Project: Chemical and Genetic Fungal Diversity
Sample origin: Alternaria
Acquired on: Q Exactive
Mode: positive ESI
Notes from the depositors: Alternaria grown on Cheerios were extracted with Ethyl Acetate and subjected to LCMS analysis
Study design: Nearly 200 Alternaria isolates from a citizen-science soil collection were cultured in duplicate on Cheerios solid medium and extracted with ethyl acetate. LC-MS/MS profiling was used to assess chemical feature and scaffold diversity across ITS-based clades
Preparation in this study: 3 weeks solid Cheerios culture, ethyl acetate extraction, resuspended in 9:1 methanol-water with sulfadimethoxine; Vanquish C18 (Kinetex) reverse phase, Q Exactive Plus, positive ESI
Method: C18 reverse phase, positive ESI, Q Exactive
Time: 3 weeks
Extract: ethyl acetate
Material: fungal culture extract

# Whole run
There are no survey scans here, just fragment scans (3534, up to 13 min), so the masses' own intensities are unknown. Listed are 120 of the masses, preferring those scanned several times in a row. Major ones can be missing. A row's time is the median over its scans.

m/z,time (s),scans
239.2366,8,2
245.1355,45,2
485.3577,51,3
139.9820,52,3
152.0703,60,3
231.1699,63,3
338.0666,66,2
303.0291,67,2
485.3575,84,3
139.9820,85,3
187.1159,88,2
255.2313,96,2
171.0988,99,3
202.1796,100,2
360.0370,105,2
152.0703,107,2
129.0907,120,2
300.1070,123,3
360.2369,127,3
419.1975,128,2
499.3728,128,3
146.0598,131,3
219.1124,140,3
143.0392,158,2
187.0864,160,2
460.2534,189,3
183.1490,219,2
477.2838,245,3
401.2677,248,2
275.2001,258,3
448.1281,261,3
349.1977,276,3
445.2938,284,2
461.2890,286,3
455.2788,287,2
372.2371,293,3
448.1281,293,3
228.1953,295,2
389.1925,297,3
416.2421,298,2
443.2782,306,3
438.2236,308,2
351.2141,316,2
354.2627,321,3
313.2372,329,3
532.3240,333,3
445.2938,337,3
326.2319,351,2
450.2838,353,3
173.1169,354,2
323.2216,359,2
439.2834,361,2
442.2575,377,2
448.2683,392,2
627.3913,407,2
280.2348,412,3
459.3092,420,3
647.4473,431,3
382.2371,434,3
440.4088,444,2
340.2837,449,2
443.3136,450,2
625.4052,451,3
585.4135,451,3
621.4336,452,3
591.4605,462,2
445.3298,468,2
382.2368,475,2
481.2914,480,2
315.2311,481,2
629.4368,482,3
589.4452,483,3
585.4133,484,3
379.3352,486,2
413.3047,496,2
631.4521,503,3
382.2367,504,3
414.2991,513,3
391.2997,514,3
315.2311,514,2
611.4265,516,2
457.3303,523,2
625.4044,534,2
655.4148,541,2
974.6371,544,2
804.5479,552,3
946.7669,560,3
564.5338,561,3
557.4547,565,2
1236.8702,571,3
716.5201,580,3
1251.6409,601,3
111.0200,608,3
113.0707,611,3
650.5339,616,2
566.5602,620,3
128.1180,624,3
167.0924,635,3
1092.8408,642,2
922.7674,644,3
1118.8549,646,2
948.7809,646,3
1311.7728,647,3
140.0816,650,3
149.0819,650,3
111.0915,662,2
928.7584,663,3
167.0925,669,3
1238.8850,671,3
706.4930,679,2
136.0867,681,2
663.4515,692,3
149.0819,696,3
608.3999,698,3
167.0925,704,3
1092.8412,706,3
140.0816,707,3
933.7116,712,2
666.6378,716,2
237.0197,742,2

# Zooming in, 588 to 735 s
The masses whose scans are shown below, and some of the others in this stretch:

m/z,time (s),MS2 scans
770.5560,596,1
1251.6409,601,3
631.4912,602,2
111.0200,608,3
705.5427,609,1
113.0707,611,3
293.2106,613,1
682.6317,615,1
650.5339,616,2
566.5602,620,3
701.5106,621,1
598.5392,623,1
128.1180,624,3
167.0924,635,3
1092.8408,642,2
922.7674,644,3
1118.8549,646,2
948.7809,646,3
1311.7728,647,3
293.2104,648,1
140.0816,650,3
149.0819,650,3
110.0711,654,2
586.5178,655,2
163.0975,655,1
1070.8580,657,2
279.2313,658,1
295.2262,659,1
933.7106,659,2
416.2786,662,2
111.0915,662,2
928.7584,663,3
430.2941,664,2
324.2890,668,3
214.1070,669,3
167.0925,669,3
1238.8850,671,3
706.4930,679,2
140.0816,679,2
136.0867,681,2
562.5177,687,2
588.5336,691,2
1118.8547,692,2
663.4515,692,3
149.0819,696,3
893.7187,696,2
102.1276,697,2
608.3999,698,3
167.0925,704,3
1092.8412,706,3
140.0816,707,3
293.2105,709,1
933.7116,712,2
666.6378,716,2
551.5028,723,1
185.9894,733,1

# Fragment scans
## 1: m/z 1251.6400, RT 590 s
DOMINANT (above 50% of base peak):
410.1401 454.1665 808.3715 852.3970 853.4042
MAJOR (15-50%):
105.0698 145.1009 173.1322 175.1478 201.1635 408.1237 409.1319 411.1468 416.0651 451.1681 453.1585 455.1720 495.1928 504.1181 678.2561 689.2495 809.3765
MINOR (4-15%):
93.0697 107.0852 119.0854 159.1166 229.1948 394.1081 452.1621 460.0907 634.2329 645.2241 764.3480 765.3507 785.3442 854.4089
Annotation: By mass alone: 173.1322 C13H17+, 159.1166 C12H15+, 145.1009 C11H13+, 119.0854 C9H11+, 107.0852 C8H11+, 105.0698 C8H9+, 93.0697 C7H9+.

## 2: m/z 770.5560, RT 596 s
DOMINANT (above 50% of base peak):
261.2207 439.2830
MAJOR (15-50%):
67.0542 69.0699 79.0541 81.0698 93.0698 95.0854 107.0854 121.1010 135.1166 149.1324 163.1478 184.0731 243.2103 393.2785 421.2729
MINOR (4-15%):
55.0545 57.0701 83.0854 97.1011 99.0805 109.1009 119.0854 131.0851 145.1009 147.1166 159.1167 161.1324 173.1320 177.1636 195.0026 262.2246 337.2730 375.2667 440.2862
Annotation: By mass alone: 173.1320 C13H17+, 163.1478 C12H19+, 161.1324 C12H17+, 159.1167 C12H15+, 149.1324 C11H17+, 147.1166 C11H15+, 145.1009 C11H13+, 135.1166 C10H15+, 131.0851 C10H11+, 119.0854 C9H11+, 109.1009 C8H13+, 107.0854 C8H11+, 99.0805 C6H11O+, 97.1011 C7H13+, 95.0854 C7H11+, 93.0698 C7H9+, 83.0854 C6H11+, 81.0698 C6H9+, 79.0541 C6H7+, 69.0699 C5H9+, 67.0542 C5H7+, 57.0701 C4H9+, 55.0545 C4H7+.

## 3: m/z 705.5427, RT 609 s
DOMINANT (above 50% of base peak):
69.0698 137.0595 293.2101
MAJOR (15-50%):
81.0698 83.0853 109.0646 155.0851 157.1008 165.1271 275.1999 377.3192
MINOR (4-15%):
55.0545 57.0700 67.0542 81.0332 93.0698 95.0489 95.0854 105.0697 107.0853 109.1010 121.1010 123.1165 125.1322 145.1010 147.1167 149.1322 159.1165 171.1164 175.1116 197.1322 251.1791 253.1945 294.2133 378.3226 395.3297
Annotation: Ranked ion formulas (unconfirmed): C46H73O5+, score 0.27. By mass alone: 171.1164 C13H15+, 165.1271 C11H17O+, 159.1165 C12H15+, 157.1008 C12H13+, 155.0851 C12H11+, 147.1167 C11H15+, 137.0595 C8H9O2+, 125.1322 C9H17+, 123.1165 C9H15+, 109.1010 C8H13+, 109.0646 C7H9O+, 107.0853 C8H11+, 105.0697 C8H9+, 95.0854 C7H11+, 95.0489 C6H7O+, 93.0698 C7H9+, 83.0853 C6H11+, 81.0698 C6H9+, 81.0332 C5H5O+, 69.0698 C5H9+, 67.0542 C5H7+, 57.0700 C4H9+.

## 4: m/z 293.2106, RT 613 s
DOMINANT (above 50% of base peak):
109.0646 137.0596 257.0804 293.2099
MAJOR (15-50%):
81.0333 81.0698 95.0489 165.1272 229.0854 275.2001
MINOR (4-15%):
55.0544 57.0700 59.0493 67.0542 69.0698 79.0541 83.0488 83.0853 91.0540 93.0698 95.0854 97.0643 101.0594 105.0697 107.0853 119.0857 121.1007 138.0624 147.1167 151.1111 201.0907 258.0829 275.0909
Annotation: Tentatively the lipid FA 18:4;O (C18H28O3, [M+H]+). Estimated probability 0.51.
Peaks: m/z 55.0544 C4H7+; m/z 57.0700 C4H9+; m/z 59.0493 C3H7O+; m/z 67.0542 C5H7+; m/z 69.0698 C5H9+; m/z 79.0541 C6H7+; m/z 81.0333 C5H5O+; m/z 81.0698 C6H9+; m/z 83.0488 C5H7O+; m/z 83.0853 C6H11+; m/z 91.0540 C7H7+; m/z 93.0698 C7H9+; m/z 95.0489 C6H7O+; m/z 95.0854 C7H11+; m/z 97.0643 C6H9O+; m/z 101.0594 C5H9O2+; m/z 105.0697 C8H9+; m/z 107.0853 C8H11+; m/z 109.0646 C7H9O+; m/z 119.0857 C9H11+; m/z 137.0596 C8H9O2+; m/z 147.1167 C11H15+; m/z 151.1111 C10H15O+; m/z 165.1272 C11H17O+; m/z 275.2001 C18H27O2+ (H2O lost); m/z 293.2099 C18H29O3+ precursor

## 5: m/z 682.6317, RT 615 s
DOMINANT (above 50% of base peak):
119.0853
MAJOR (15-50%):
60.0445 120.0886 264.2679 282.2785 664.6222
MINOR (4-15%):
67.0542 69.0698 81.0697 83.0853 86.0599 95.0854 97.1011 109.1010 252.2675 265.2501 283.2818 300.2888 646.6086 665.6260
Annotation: C42H84NO5+; most likely C42H83NO5 as [M+H]+. No structure assigned. Estimated probability 0.93.
Peaks: m/z 60.0445 C2H6NO+; m/z 67.0542 C5H7+; m/z 69.0698 C5H9+; m/z 81.0697 C6H9+; m/z 83.0853 C6H11+; m/z 86.0599 C4H8NO+; m/z 95.0854 C7H11+; m/z 97.1011 C7H13+; m/z 109.1010 C8H13+; m/z 119.0853 C9H11+; m/z 252.2675 C17H34N+; m/z 264.2679 C18H34N+; m/z 282.2785 C18H36NO+; m/z 300.2888 C18H38NO2+; m/z 664.6222 C42H82NO4+ (H2O lost)

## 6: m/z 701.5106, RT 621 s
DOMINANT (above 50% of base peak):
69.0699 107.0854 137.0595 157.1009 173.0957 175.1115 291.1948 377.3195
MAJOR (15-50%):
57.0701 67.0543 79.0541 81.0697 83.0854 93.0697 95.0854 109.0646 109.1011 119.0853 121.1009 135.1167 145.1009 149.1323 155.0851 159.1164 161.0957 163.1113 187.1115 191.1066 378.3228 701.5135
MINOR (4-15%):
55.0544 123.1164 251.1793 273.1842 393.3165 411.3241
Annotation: Ion formula probably C39H74O8P+. This ion alone may not settle the call. Estimated probability 0.56.
Peaks: m/z 55.0544 C4H7+; m/z 57.0701 C4H9+; m/z 67.0543 C5H7+; m/z 69.0699 C5H9+; m/z 79.0541 C6H7+; m/z 81.0697 C6H9+; m/z 83.0854 C6H11+; m/z 93.0697 C7H9+; m/z 95.0854 C7H11+; m/z 107.0854 C8H11+; m/z 109.0646 C7H9O+; m/z 109.1011 C8H13+; m/z 119.0853 C9H11+; m/z 123.1164 C9H15+; m/z 135.1167 C10H15+; m/z 137.0595 C8H9O2+; m/z 145.1009 C11H13+; m/z 149.1323 C11H17+; m/z 155.0851 C12H11+; m/z 157.1009 C12H13+; m/z 159.1164 C12H15+; m/z 161.0957 C11H13O+; m/z 163.1113 C11H15O+; m/z 173.0957 C12H13O+; m/z 175.1115 C12H15O+; m/z 187.1115 C13H15O+; m/z 191.1066 C12H15O2+; m/z 251.1793 C19H23+; m/z 273.1842 C18H25O2+; m/z 291.1948 C18H27O3+; m/z 377.3195 C28H41+; m/z 701.5135 C39H74O8P+ precursor

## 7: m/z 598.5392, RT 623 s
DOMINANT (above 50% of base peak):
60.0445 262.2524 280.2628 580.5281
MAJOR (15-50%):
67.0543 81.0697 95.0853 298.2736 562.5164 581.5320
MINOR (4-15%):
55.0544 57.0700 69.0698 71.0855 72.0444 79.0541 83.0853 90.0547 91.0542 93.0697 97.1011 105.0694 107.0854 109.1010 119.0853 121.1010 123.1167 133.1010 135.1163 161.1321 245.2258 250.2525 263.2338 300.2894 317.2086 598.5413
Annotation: C36H72NO5+; most likely C36H71NO5 as [M+H]+. No structure assigned. Estimated probability 0.99.
Peaks: m/z 55.0544 C4H7+; m/z 57.0700 C4H9+; m/z 60.0445 C2H6NO+; m/z 67.0543 C5H7+; m/z 69.0698 C5H9+; m/z 71.0855 C5H11+; m/z 72.0444 C3H6NO+; m/z 79.0541 C6H7+; m/z 81.0697 C6H9+; m/z 83.0853 C6H11+; m/z 90.0547 C3H8NO2+; m/z 91.0542 C7H7+; m/z 93.0697 C7H9+; m/z 95.0853 C7H11+; m/z 97.1011 C7H13+; m/z 105.0694 C8H9+; m/z 107.0854 C8H11+; m/z 109.1010 C8H13+; m/z 119.0853 C9H11+; m/z 123.1167 C9H15+; m/z 133.1010 C10H13+; m/z 135.1163 C10H15+; m/z 161.1321 C12H17+; m/z 245.2258 C18H29+; m/z 250.2525 C17H32N+; m/z 262.2524 C18H32N+; m/z 280.2628 C18H34NO+; m/z 298.2736 C18H36NO2+; m/z 300.2894 C18H38NO2+; m/z 580.5281 C36H70NO4+ (H2O lost); m/z 598.5413 C36H72NO5+ precursor

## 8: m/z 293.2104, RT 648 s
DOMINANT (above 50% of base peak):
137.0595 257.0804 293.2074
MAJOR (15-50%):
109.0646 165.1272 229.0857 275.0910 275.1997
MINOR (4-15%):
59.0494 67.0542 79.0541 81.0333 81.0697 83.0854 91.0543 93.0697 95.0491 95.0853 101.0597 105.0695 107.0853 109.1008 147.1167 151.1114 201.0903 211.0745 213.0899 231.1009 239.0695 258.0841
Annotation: Mass differences fit H2O to 275.1997. By mass alone: 165.1272 C11H17O+, 151.1114 C10H15O+, 137.0595 C8H9O2+, 109.0646 C7H9O+, 107.0853 C8H11+, 105.0695 C8H9+, 101.0597 C5H9O2+, 95.0853 C7H11+, 95.0491 C6H7O+, 93.0697 C7H9+, 91.0543 C7H7+, 83.0854 C6H11+, 81.0697 C6H9+, 81.0333 C5H5O+, 79.0541 C6H7+, 67.0542 C5H7+, 59.0494 C3H7O+.

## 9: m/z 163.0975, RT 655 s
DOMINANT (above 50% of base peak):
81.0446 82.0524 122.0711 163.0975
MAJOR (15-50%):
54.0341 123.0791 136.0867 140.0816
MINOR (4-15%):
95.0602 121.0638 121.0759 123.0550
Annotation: Composition C8H11N4+; not identified further. Estimated probability 1.00.
Peaks: m/z 54.0341 C3H4N+; m/z 81.0446 C4H5N2+ (C4H6N2 lost); m/z 95.0602 C5H7N2+ (C3H4N2 lost); m/z 121.0759 C7H9N2+ (CH2N2 lost); m/z 122.0711 C6H8N3+ (C2H3N lost); m/z 123.0791 C6H9N3+•; m/z 136.0867 C7H10N3+ (HCN lost); m/z 163.0975 C8H11N4+ precursor

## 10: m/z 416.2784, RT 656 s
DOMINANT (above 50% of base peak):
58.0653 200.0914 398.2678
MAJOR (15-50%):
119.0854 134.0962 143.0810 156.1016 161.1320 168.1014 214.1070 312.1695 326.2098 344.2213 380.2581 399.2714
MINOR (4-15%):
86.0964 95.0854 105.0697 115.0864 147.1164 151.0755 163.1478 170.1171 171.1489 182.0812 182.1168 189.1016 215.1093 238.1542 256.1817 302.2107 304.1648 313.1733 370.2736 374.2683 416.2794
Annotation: C25H38NO4+; most likely C25H37NO4 as [M+H]+. No structure assigned. Estimated probability 0.99.
Possible structures for C25H37NO4 [M+H]+ (probability): CC1CC(C)C2C(C=CC(C3(C)OC3C)C2C(=O)C2=C(O)C(C(C)C)N(C)C2=O)C1: 27%; not listed: 73%
Peaks: m/z 58.0653 C3H8N+; m/z 86.0964 C5H12N+; m/z 95.0854 C7H11+; m/z 105.0697 C8H9+; m/z 119.0854 C9H11+; m/z 134.0962 C9H12N+; m/z 147.1164 C11H15+; m/z 151.0755 C9H11O2+; m/z 156.1016 C8H14NO2+; m/z 161.1320 C12H17+; m/z 163.1478 C12H19+; m/z 168.1014 C9H14NO2+; m/z 170.1171 C9H16NO2+; m/z 182.0812 C9H12NO3+; m/z 182.1168 C10H16NO2+; m/z 200.0914 C9H14NO4+; m/z 214.1070 C10H16NO4+; m/z 256.1817 C18H24O+•; m/z 302.2107 C19H28NO2+; m/z 326.2098 C21H28NO2+ (C4H10O2 lost); m/z 344.2213 C21H30NO3+ (C4H8O lost); m/z 370.2736 C24H36NO2+ (CH2O2 lost); m/z 374.2683 C23H36NO3+ (C2H2O lost); m/z 380.2581 C25H34NO2+ (2 H2O lost); m/z 398.2678 C25H36NO3+ (H2O lost); m/z 416.2794 C25H38NO4+ precursor

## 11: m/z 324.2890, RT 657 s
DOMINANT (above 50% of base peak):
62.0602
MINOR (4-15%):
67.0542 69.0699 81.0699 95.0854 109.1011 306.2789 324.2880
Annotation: Composition C20H38NO2+; not identified further. Estimated probability 1.00.
Peaks: m/z 62.0602 C2H8NO+; m/z 67.0542 C5H7+; m/z 69.0699 C5H9+; m/z 81.0699 C6H9+; m/z 95.0854 C7H11+; m/z 109.1011 C8H13+; m/z 306.2789 C20H36NO+ (H2O lost); m/z 324.2880 C20H38NO2+ precursor

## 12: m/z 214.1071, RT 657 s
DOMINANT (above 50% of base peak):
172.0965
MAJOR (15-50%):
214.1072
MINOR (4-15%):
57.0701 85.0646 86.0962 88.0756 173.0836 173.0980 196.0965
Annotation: Composition C10H16NO4+; not identified further. May be an in-source fragment. Estimated probability 1.00.
Peaks: m/z 57.0701 C4H9+; m/z 85.0646 C5H9O+; m/z 86.0962 C5H12N+; m/z 88.0756 C4H10NO+; m/z 172.0965 C8H14NO3+ (C2H2O lost); m/z 196.0965 C10H14NO3+ (H2O lost); m/z 214.1072 C10H16NO4+ precursor

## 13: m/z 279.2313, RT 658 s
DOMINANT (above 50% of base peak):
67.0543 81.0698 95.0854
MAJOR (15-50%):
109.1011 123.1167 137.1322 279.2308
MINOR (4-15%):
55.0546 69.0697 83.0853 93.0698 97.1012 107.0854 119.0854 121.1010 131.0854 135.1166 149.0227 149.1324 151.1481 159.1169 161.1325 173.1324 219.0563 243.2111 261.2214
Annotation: Composition C18H31O2+; not identified further. Estimated probability 1.00. Class: Fatty Acyls.
Peaks: m/z 55.0546 C4H7+; m/z 67.0543 C5H7+; m/z 69.0697 C5H9+; m/z 81.0698 C6H9+; m/z 83.0853 C6H11+; m/z 93.0698 C7H9+; m/z 95.0854 C7H11+; m/z 97.1012 C7H13+; m/z 107.0854 C8H11+; m/z 109.1011 C8H13+; m/z 119.0854 C9H11+; m/z 123.1167 C9H15+; m/z 131.0854 C10H11+; m/z 135.1166 C10H15+; m/z 137.1322 C10H17+; m/z 149.1324 C11H17+; m/z 151.1481 C11H19+; m/z 161.1325 C12H17+; m/z 243.2111 C18H27+ (2 H2O lost); m/z 261.2214 C18H29O+ (H2O lost); m/z 279.2308 C18H31O2+ precursor

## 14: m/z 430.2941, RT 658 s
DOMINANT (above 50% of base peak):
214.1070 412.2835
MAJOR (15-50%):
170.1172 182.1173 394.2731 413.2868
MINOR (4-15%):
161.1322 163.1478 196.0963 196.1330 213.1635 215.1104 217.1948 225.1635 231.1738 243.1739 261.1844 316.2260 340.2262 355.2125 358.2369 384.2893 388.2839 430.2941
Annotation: Level 2: C26H39NO4 | [M+H]+ | CCC(C)c1c(O)c(C(=O)C2C3C(C)CC(C)CC3C=CC2C2(C)OC2C)c(O)n1C.
Peaks: m/z 161.1322 C12H17+; m/z 163.1478 C12H19+; m/z 170.1172 C9H16NO2+; m/z 182.1173 C10H16NO2+; m/z 196.0963 C10H14NO3+; m/z 196.1330 C11H18NO2+; m/z 213.1635 C16H21+; m/z 214.1070 C10H16NO4+; m/z 217.1948 C16H25+; m/z 225.1635 C17H21+; m/z 231.1738 C16H23O+; m/z 243.1739 C17H23O+; m/z 261.1844 C17H25O2+; m/z 316.2260 C20H30NO2+; m/z 340.2262 C22H30NO2+ (C4H10O2 lost); m/z 358.2369 C22H32NO3+ (C4H8O lost); m/z 384.2893 C25H38NO2+ (CH2O2 lost); m/z 388.2839 C24H38NO3+ (C2H2O lost); m/z 394.2731 C26H36NO2+ (2 H2O lost); m/z 412.2835 C26H38NO3+ (H2O lost); m/z 430.2941 C26H40NO4+ precursor

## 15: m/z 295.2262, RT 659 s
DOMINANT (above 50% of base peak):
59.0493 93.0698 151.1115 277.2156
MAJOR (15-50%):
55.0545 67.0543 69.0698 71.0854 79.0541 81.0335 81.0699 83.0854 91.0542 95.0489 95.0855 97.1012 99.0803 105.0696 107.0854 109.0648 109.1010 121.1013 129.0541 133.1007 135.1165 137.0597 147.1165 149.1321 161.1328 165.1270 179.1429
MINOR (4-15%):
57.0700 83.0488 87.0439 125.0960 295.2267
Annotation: C18H31O3+; most likely C18H30O3 as [M+H]+. No structure assigned. Estimated probability 0.86.
Peaks: m/z 55.0545 C4H7+; m/z 57.0700 C4H9+; m/z 59.0493 C3H7O+; m/z 67.0543 C5H7+; m/z 69.0698 C5H9+; m/z 71.0854 C5H11+; m/z 79.0541 C6H7+; m/z 81.0335 C5H5O+; m/z 81.0699 C6H9+; m/z 83.0488 C5H7O+; m/z 83.0854 C6H11+; m/z 87.0439 C4H7O2+; m/z 91.0542 C7H7+; m/z 93.0698 C7H9+; m/z 95.0489 C6H7O+; m/z 95.0855 C7H11+; m/z 97.1012 C7H13+; m/z 99.0803 C6H11O+; m/z 105.0696 C8H9+; m/z 107.0854 C8H11+; m/z 109.0648 C7H9O+; m/z 109.1010 C8H13+; m/z 125.0960 C8H13O+; m/z 129.0541 C6H9O3+; m/z 133.1007 C10H13+; m/z 135.1165 C10H15+; m/z 137.0597 C8H9O2+; m/z 147.1165 C11H15+; m/z 149.1321 C11H17+; m/z 151.1115 C10H15O+; m/z 161.1328 C12H17+; m/z 165.1270 C11H17O+; m/z 179.1429 C12H19O+; m/z 277.2156 C18H29O2+ (H2O lost); m/z 295.2267 C18H31O3+ precursor

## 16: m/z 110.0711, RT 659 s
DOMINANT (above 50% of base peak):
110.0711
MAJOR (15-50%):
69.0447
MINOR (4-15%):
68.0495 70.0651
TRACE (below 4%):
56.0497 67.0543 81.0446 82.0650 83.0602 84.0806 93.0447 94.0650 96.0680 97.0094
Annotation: Composition C5H8N3+; not identified further. Estimated probability 1.00.
Peaks: m/z 56.0497 C3H6N+ (C2H2N2 lost); m/z 68.0495 C4H6N+ (CH2N2 lost); m/z 69.0447 C3H5N2+ (C2H3N lost); m/z 70.0651 C4H8N+ (CN2 lost); m/z 81.0446 C4H5N2+ (CH3N lost); m/z 83.0602 C4H7N2+ (HCN lost); m/z 93.0447 C5H5N2+ (NH3 lost); m/z 110.0711 C5H8N3+ precursor

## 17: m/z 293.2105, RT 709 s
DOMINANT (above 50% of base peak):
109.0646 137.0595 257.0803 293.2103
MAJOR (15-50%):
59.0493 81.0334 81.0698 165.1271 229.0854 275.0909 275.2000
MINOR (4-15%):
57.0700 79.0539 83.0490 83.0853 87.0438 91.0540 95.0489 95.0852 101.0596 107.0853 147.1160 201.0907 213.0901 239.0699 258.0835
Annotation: Ion formula probably C18H29O3+. Estimated probability 0.85.
Peaks: m/z 57.0700 C4H9+; m/z 59.0493 C3H7O+; m/z 79.0539 C6H7+; m/z 81.0334 C5H5O+; m/z 81.0698 C6H9+; m/z 83.0490 C5H7O+; m/z 83.0853 C6H11+; m/z 87.0438 C4H7O2+; m/z 91.0540 C7H7+; m/z 95.0489 C6H7O+; m/z 95.0852 C7H11+; m/z 101.0596 C5H9O2+; m/z 107.0853 C8H11+; m/z 109.0646 C7H9O+; m/z 137.0595 C8H9O2+; m/z 147.1160 C11H15+; m/z 165.1271 C11H17O+; m/z 275.2000 C18H27O2+ (H2O lost); m/z 293.2103 C18H29O3+ precursor

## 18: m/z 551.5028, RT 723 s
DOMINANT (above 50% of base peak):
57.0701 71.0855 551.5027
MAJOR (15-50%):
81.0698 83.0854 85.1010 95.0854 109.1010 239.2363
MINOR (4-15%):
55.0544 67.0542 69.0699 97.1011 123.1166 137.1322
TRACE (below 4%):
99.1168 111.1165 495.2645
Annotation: Composition C35H67O4+; not identified further. Estimated probability 1.00.
Peaks: m/z 55.0544 C4H7+; m/z 57.0701 C4H9+; m/z 67.0542 C5H7+; m/z 69.0699 C5H9+; m/z 71.0855 C5H11+; m/z 81.0698 C6H9+; m/z 83.0854 C6H11+; m/z 85.1010 C6H13+; m/z 95.0854 C7H11+; m/z 97.1011 C7H13+; m/z 99.1168 C7H15+; m/z 109.1010 C8H13+; m/z 111.1165 C8H15+; m/z 123.1166 C9H15+; m/z 137.1322 C10H17+; m/z 239.2363 C16H31O+; m/z 551.5027 C35H67O4+ precursor

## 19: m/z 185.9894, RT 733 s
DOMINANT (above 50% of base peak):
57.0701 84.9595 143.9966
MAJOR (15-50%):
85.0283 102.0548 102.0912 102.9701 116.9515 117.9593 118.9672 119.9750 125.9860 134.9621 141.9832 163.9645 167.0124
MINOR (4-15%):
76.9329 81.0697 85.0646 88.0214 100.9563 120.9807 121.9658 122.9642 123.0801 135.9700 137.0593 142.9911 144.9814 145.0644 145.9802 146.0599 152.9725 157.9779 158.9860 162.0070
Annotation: Unknown.

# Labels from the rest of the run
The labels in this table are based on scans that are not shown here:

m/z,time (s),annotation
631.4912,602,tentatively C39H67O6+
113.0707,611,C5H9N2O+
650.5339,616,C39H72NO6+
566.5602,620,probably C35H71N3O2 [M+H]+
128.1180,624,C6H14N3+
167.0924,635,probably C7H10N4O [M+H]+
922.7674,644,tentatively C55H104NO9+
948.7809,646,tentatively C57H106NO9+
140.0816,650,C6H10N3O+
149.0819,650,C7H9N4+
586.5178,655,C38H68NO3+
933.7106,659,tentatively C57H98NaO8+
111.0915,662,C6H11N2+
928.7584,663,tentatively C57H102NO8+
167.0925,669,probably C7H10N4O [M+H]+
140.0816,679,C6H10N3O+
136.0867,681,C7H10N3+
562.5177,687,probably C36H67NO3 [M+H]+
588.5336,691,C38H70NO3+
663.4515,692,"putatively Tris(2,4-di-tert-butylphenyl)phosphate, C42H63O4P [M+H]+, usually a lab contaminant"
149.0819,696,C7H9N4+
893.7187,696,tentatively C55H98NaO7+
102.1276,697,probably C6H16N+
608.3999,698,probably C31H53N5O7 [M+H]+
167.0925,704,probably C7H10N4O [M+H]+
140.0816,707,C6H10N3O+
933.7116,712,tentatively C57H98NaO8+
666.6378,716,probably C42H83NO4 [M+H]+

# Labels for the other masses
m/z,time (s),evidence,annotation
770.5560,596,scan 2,no label
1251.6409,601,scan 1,no label
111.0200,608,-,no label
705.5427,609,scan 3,no label
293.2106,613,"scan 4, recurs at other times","tentatively FA 18:4;O, C18H28O3 [M+H]+ (perhaps background, or a peak's tail)"
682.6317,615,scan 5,probably C42H83NO5 [M+H]+
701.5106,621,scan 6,tentatively C39H74O8P+
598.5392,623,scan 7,probably C36H71NO5 [M+H]+
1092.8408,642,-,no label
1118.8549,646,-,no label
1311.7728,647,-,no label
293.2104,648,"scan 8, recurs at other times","no label (perhaps background, or a peak's tail)"
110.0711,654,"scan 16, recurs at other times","C5H8N3+ (perhaps background, or a peak's tail)"
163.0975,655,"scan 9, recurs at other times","C8H11N4+ (perhaps background, or a peak's tail)"
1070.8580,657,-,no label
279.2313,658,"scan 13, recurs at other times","C18H31O2+ (perhaps background, or a peak's tail)"
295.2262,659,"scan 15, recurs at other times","probably C18H30O3 [M+H]+ (perhaps background, or a peak's tail)"
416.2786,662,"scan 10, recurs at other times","probably C25H37NO4 [M+H]+ (perhaps background, or a peak's tail)"
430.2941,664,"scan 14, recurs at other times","putatively CCC(C)c1c(O)c(C(=O)C2C3C(C)CC(C)CC3C=CC2C2(C)OC2C)c(O)n1C, C26H39NO4 [M+H]+ (perhaps background, or a peak's tail)"
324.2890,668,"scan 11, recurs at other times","C20H38NO2+ (perhaps background, or a peak's tail)"
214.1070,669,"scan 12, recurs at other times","C10H16NO4+ (perhaps background, or a peak's tail)"
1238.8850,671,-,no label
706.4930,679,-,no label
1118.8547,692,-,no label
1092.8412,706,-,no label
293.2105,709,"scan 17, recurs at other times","tentatively C18H29O3+ (perhaps background, or a peak's tail)"
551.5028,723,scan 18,C35H67O4+
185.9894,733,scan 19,no label